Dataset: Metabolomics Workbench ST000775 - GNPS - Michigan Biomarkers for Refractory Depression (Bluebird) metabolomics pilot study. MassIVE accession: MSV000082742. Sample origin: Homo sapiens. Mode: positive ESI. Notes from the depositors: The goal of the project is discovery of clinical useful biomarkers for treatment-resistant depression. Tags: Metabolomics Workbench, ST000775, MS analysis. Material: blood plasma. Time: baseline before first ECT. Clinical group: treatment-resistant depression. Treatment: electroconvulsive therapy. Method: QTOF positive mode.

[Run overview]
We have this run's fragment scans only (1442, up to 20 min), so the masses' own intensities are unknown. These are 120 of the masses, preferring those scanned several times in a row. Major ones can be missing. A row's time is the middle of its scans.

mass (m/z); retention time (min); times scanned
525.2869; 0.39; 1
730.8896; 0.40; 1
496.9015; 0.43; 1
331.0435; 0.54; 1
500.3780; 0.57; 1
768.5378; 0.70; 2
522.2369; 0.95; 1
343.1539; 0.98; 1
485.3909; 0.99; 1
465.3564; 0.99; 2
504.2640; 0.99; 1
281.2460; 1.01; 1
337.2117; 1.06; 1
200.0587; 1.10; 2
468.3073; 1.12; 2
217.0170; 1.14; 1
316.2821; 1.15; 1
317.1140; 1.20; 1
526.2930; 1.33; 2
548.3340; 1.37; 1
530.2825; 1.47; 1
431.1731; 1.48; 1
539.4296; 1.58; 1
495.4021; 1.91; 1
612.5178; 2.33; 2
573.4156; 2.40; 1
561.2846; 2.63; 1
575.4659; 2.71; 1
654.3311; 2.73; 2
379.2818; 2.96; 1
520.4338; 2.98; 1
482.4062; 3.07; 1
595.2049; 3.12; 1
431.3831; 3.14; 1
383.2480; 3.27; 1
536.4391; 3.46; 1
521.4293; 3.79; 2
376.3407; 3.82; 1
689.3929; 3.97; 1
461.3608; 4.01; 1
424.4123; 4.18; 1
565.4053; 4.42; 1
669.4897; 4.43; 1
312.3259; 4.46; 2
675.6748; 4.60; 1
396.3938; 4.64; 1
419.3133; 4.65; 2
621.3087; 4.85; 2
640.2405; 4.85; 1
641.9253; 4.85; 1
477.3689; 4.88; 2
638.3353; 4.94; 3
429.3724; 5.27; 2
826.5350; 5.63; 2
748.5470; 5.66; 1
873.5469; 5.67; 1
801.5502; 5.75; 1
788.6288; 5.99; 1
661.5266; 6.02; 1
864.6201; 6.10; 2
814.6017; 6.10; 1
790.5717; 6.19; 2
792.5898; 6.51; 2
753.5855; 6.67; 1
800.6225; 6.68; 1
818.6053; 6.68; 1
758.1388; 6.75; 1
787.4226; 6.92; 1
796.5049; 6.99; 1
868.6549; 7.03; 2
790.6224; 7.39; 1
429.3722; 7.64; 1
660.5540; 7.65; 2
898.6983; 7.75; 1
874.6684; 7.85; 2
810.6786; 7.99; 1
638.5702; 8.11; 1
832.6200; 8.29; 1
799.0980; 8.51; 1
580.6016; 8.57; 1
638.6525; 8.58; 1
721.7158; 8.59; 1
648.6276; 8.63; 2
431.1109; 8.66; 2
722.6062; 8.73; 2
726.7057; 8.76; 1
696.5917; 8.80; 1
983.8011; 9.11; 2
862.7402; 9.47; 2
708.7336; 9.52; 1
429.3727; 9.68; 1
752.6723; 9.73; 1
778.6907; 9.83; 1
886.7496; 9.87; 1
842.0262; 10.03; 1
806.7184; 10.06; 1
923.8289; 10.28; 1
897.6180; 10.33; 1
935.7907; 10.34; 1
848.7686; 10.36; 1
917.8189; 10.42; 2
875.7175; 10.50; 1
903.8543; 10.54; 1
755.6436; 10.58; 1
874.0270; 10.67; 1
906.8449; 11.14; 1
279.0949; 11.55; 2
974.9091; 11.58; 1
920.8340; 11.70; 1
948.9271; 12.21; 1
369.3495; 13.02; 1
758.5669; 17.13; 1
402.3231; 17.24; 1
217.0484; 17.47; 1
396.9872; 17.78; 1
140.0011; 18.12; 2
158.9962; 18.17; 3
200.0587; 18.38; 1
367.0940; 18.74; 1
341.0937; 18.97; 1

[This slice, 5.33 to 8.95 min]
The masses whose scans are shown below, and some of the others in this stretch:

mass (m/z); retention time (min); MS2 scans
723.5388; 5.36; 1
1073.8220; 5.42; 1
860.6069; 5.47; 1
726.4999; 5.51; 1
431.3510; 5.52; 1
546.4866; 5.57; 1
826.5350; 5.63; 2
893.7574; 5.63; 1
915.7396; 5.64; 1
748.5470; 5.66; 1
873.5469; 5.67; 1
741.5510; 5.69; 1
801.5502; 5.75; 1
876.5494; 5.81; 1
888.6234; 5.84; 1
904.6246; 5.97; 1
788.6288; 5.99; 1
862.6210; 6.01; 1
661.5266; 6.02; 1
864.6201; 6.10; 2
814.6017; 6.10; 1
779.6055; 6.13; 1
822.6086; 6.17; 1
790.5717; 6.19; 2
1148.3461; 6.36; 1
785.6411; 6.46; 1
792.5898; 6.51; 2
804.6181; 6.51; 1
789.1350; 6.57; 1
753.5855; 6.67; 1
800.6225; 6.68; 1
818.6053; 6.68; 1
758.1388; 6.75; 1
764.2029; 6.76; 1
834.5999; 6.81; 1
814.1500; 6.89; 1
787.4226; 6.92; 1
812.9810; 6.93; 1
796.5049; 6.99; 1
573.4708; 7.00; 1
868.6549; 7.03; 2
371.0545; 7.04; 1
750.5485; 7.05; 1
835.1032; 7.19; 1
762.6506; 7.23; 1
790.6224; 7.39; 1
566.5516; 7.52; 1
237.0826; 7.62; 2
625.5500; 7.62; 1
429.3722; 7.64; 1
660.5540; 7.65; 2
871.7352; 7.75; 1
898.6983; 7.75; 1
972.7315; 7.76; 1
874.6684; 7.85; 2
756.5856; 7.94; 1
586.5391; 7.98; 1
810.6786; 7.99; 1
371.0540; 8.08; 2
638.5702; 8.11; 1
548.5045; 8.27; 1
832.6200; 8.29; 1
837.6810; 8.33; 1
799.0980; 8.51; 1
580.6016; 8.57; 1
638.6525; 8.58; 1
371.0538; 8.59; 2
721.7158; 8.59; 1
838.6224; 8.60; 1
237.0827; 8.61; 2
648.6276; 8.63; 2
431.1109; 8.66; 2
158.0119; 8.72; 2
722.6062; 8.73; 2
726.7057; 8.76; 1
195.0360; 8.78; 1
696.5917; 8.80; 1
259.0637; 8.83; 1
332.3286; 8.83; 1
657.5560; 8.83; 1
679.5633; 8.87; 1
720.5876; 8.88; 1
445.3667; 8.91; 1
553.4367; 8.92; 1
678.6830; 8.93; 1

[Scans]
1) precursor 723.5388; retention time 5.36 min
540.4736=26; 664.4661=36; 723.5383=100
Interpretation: A weak lead: SM 34:2;O2, C39H77N2O6P, [M+Na]+.
Peak formulas, by exact mass: 664.4661 C36H68NNaO6P+ loss of C3H9N | 723.5383 precursor

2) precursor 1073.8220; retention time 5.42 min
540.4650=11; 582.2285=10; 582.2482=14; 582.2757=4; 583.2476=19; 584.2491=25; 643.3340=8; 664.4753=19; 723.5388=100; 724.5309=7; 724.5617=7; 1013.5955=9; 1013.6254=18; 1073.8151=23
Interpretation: Best ion formula, uncertain: C63H114N2O9P+.

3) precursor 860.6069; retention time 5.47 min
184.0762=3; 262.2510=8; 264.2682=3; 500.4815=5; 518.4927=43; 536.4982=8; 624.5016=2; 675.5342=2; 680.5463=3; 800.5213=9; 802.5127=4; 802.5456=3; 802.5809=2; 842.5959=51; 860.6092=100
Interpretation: A weak lead: Hex2Cer 34:2;O2, C46H85NO13, [M+H]+.
Peak formulas, by exact mass: 184.0762 C12H10NO+ | 264.2682 C18H34N+ | 500.4815 C34H62NO+ | 518.4927 C34H64NO2+ | 624.5016 C33H70NO9+ | 680.5463 C40H74NO7+ | 842.5959 C46H84NO12+ loss of H2O | 860.6092 precursor

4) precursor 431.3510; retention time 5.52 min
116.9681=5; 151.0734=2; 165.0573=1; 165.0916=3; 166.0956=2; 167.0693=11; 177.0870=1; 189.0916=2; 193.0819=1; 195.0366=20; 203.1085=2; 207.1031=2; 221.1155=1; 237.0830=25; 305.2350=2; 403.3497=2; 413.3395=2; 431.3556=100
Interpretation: The ion is C28H47O3+. This scan alone may not settle the call.

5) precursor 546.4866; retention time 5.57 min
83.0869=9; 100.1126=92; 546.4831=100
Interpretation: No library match. Candidate ion formulas, none certain: C35H64NO3+, score 0.51. Top candidate: [M+H]+ of C35H63NO3. By mass alone: 100.1126 C6H14N+.

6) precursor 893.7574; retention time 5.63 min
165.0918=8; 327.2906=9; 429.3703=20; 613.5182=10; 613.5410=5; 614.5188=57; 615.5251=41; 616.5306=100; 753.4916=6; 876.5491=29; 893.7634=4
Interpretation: Best ion formula, uncertain: C58H101O6+. Some main peaks are unassigned, so the spectrum may be mixed.

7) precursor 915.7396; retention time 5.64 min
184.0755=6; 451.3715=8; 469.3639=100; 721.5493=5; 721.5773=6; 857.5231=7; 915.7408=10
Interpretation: Best ion formula, uncertain: C58H100NaO6+. This ion alone may not settle the call.
Peak formulas, by exact mass: 469.3639 C29H50NaO3+ | 915.7408 precursor

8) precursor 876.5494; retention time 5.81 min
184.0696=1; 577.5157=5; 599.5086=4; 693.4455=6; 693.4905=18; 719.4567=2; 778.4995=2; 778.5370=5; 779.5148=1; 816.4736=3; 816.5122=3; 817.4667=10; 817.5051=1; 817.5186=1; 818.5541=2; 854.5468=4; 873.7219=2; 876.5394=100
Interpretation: A weak lead: PC 42:10, C50H80NO8P, [M+Na]+.
Peak formulas, by exact mass: 816.5122 C48H74NaO7P+•

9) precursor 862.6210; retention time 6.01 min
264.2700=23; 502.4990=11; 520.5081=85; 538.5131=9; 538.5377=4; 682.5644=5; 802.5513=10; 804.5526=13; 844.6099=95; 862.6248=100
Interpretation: A weak lead: Hex2Cer 34:1;O2, C46H87NO13, [M+H]+.
Peak formulas, by exact mass: 264.2700 C18H34N+ | 502.4990 C34H64NO+ | 520.5081 C34H66NO2+ | 682.5644 C40H76NO7+ | 804.5526 C42H78NO13+ loss of C4H10 | 844.6099 C46H86NO12+ loss of H2O | 862.6248 precursor

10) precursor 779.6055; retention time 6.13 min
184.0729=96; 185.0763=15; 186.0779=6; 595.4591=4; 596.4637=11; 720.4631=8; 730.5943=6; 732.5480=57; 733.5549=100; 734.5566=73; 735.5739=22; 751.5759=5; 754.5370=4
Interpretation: A weak lead: SM 40:5;O2, C45H83N2O6P, [M+H]+.
Peak formulas, by exact mass: 184.0729 C5H15NO4P+ | 595.4591 C34H64N2O4P+ | 732.5480 C44H77O6P+• | 733.5549 C44H78O6P+ loss of CH6N2 | 734.5566 C44H79O6P+• | 735.5739 C44H80O6P+ loss of CH4N2 | 751.5759 C43H80N2O6P+ loss of C2H4

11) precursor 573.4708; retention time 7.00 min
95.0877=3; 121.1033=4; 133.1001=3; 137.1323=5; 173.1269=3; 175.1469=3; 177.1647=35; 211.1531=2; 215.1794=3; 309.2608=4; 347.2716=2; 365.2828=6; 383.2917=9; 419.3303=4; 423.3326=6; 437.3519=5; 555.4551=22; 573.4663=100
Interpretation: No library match. Formula: undetermined. By mass alone: 137.1323 C10H17+.

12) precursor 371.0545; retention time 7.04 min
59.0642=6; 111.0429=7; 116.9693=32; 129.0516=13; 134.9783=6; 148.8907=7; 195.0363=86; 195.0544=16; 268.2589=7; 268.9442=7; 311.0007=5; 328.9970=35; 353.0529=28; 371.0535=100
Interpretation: Likely metal adduct ion. This scan alone may not settle the call.

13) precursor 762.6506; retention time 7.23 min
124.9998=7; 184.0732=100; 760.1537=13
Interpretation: Best ion formula, uncertain: C43H90N2O6P+. What was isolated is the M+1 isotope of that ion.

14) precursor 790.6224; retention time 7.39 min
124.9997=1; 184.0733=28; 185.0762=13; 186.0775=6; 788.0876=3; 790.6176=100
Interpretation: Likely the lipid PC 36:1 (C44H86NO8P, [M+H]+). What was isolated is the M+2 isotope of that ion.

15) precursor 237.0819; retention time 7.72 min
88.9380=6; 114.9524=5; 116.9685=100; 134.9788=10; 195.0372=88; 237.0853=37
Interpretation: Likely inorganic or metal-containing ion.

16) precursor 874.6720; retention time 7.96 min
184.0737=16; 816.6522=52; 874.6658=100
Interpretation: Best ion formula, uncertain: C52H93NO7P+.

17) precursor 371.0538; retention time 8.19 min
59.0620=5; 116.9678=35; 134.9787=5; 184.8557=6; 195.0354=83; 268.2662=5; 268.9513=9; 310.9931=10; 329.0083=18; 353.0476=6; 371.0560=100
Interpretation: Likely metal adduct ion.

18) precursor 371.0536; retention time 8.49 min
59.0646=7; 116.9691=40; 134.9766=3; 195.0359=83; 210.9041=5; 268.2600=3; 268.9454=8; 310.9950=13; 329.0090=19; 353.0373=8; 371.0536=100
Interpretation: Likely metal adduct ion.

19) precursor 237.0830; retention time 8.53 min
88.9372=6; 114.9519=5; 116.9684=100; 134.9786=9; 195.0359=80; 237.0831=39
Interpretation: Likely inorganic or metal-containing ion.

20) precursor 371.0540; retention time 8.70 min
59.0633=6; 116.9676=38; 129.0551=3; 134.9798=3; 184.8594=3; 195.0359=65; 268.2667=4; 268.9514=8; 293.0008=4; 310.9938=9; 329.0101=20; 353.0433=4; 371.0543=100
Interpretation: Likely metal adduct ion.

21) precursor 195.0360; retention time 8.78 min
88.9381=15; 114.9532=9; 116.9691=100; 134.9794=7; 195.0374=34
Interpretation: Likely inorganic or metal-containing ion.

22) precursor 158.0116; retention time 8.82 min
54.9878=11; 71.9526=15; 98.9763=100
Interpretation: Likely inorganic or metal-containing ion.

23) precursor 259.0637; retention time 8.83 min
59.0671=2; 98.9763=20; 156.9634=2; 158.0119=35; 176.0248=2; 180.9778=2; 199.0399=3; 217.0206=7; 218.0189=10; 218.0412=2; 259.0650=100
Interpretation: Likely iron adduct ion: FeC13H17NO+.

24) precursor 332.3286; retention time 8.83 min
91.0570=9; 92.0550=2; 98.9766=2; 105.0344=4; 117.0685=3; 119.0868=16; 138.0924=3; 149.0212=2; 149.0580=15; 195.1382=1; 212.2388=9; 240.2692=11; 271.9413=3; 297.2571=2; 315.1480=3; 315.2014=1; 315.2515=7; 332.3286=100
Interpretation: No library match. Formula: undetermined. By mass alone: 119.0868 C9H11+.

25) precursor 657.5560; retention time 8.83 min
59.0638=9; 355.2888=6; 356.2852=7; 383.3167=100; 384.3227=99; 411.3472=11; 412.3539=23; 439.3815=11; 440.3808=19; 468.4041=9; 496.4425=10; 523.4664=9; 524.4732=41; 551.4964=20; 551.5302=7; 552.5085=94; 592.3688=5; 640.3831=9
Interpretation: The ion is C41H78KO3+. This ion alone may not settle the call.

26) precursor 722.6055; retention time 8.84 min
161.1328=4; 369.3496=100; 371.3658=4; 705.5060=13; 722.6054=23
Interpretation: Likely the lipid CE 20:4;O2 (C47H76O4, [M+NH4]+).
Peak formulas, by exact mass: 161.1328 C12H17+ | 369.3496 C27H45+ | 371.3658 C27H47+ | 722.6054 precursor

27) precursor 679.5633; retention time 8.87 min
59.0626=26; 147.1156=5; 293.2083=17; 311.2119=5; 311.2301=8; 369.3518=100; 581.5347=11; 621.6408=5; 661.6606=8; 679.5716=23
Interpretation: Best ion formula, uncertain: C45H75O4+. This ion alone may not settle the call.
Peak formulas, by exact mass: 369.3518 C27H45+ | 679.5716 precursor

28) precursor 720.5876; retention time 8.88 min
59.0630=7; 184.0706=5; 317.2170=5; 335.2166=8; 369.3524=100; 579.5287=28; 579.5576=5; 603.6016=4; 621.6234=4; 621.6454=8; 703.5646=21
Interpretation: Best ion formula, uncertain: C45H79NNaO4+. This ion alone may not settle the call.
Peak formulas, by exact mass: 369.3524 C27H45+ | 703.5646 C45H76NaO4+ loss of NH3

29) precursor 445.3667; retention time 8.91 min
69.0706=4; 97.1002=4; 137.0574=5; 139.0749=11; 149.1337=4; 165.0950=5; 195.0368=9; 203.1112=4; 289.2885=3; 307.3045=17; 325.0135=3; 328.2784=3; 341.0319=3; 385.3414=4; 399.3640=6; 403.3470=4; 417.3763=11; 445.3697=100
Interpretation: The ion is C29H49O3+. This scan alone may not settle the call.

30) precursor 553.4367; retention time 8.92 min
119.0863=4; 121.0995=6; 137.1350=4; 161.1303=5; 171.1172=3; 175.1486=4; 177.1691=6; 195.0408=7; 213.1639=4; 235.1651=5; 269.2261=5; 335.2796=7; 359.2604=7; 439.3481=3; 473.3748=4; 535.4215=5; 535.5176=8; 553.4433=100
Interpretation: Best ion formula, uncertain: C40H57O+. This scan alone may not settle the call.

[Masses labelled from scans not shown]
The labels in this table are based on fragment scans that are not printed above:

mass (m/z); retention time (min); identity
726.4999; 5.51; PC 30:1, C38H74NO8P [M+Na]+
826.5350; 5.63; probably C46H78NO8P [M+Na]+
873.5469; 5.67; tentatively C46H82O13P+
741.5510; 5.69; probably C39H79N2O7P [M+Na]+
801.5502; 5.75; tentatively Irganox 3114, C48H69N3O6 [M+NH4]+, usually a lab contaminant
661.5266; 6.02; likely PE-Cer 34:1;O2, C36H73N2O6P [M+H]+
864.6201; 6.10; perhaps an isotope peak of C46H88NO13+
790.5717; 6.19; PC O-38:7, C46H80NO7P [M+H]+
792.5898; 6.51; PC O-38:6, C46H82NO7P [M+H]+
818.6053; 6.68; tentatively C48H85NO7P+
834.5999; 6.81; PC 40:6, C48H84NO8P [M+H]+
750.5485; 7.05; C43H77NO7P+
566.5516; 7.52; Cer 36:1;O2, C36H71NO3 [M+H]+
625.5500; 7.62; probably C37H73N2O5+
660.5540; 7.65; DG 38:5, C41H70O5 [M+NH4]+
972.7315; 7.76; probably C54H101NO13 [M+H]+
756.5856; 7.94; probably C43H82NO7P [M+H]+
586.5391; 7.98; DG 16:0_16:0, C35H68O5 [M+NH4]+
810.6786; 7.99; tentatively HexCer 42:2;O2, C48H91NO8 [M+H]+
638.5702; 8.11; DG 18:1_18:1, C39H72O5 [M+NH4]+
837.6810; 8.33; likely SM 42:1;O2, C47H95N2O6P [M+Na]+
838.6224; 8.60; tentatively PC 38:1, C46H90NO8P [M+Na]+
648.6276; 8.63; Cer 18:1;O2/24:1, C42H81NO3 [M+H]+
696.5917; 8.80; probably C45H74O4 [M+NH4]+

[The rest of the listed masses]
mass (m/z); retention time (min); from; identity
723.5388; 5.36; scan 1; tentatively SM 34:2;O2, C39H77N2O6P [M+Na]+
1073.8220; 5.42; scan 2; tentatively C63H114N2O9P+
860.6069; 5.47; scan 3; tentatively Hex2Cer 34:2;O2, C46H85NO13 [M+H]+
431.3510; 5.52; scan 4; probably C28H47O3+
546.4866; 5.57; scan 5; no label
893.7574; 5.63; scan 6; tentatively C58H101O6+ (the spectrum may be mixed)
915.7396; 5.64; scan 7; tentatively C58H100NaO6+
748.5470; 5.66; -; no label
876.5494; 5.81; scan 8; tentatively PC 42:10, C50H80NO8P [M+Na]+
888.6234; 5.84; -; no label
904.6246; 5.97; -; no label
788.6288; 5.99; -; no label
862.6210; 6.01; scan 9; tentatively Hex2Cer 34:1;O2, C46H87NO13 [M+H]+
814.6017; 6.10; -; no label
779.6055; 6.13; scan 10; tentatively SM 40:5;O2, C45H83N2O6P [M+H]+
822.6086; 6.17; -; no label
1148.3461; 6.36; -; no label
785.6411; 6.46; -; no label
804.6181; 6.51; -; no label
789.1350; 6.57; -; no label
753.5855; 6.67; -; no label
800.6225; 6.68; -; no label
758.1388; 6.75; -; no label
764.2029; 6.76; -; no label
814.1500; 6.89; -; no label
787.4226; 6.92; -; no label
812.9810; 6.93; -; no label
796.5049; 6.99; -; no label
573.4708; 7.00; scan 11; no label
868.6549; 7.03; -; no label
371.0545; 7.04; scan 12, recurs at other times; probably a metal adduct ion (perhaps background, or a peak's tail)
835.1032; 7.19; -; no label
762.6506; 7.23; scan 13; perhaps an isotope peak of C43H90N2O6P+
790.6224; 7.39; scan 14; perhaps an isotope peak of C44H87NO8P+
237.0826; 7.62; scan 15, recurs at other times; probably an inorganic or metal-containing ion (perhaps background, or a peak's tail)
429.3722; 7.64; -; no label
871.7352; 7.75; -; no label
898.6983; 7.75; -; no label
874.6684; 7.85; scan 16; tentatively C52H93NO7P+
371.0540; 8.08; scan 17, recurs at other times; probably a metal adduct ion (perhaps background, or a peak's tail)
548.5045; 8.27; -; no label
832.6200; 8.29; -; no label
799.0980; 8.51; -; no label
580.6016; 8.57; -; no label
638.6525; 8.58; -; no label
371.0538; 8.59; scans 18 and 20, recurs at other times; probably a metal adduct ion (perhaps background, or a peak's tail)
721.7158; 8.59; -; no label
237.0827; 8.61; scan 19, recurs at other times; probably an inorganic or metal-containing ion (perhaps background, or a peak's tail)
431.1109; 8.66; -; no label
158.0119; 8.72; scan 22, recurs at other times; probably an inorganic or metal-containing ion (perhaps background, or a peak's tail)
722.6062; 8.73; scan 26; likely CE 20:4;O2, C47H76O4 [M+NH4]+
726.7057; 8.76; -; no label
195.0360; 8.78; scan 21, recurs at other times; probably an inorganic or metal-containing ion (perhaps background, or a peak's tail)
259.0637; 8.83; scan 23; probably an iron adduct ion
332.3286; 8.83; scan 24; no label
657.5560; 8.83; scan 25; probably C41H78KO3+
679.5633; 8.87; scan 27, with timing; probably [M+H]+ of the molecule that gives 696.5917 (C45H74O4)
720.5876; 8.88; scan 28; tentatively C45H79NNaO4+
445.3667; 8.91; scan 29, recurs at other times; probably C29H49O3+ (perhaps background, or a peak's tail)
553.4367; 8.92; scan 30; tentatively C40H57O+
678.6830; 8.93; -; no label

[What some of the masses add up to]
- At 8.80 min, 2 masses probably come from one molecule, C45H74O4: 696.5917 [M+NH4]+ and 679.5633 [M+H]+.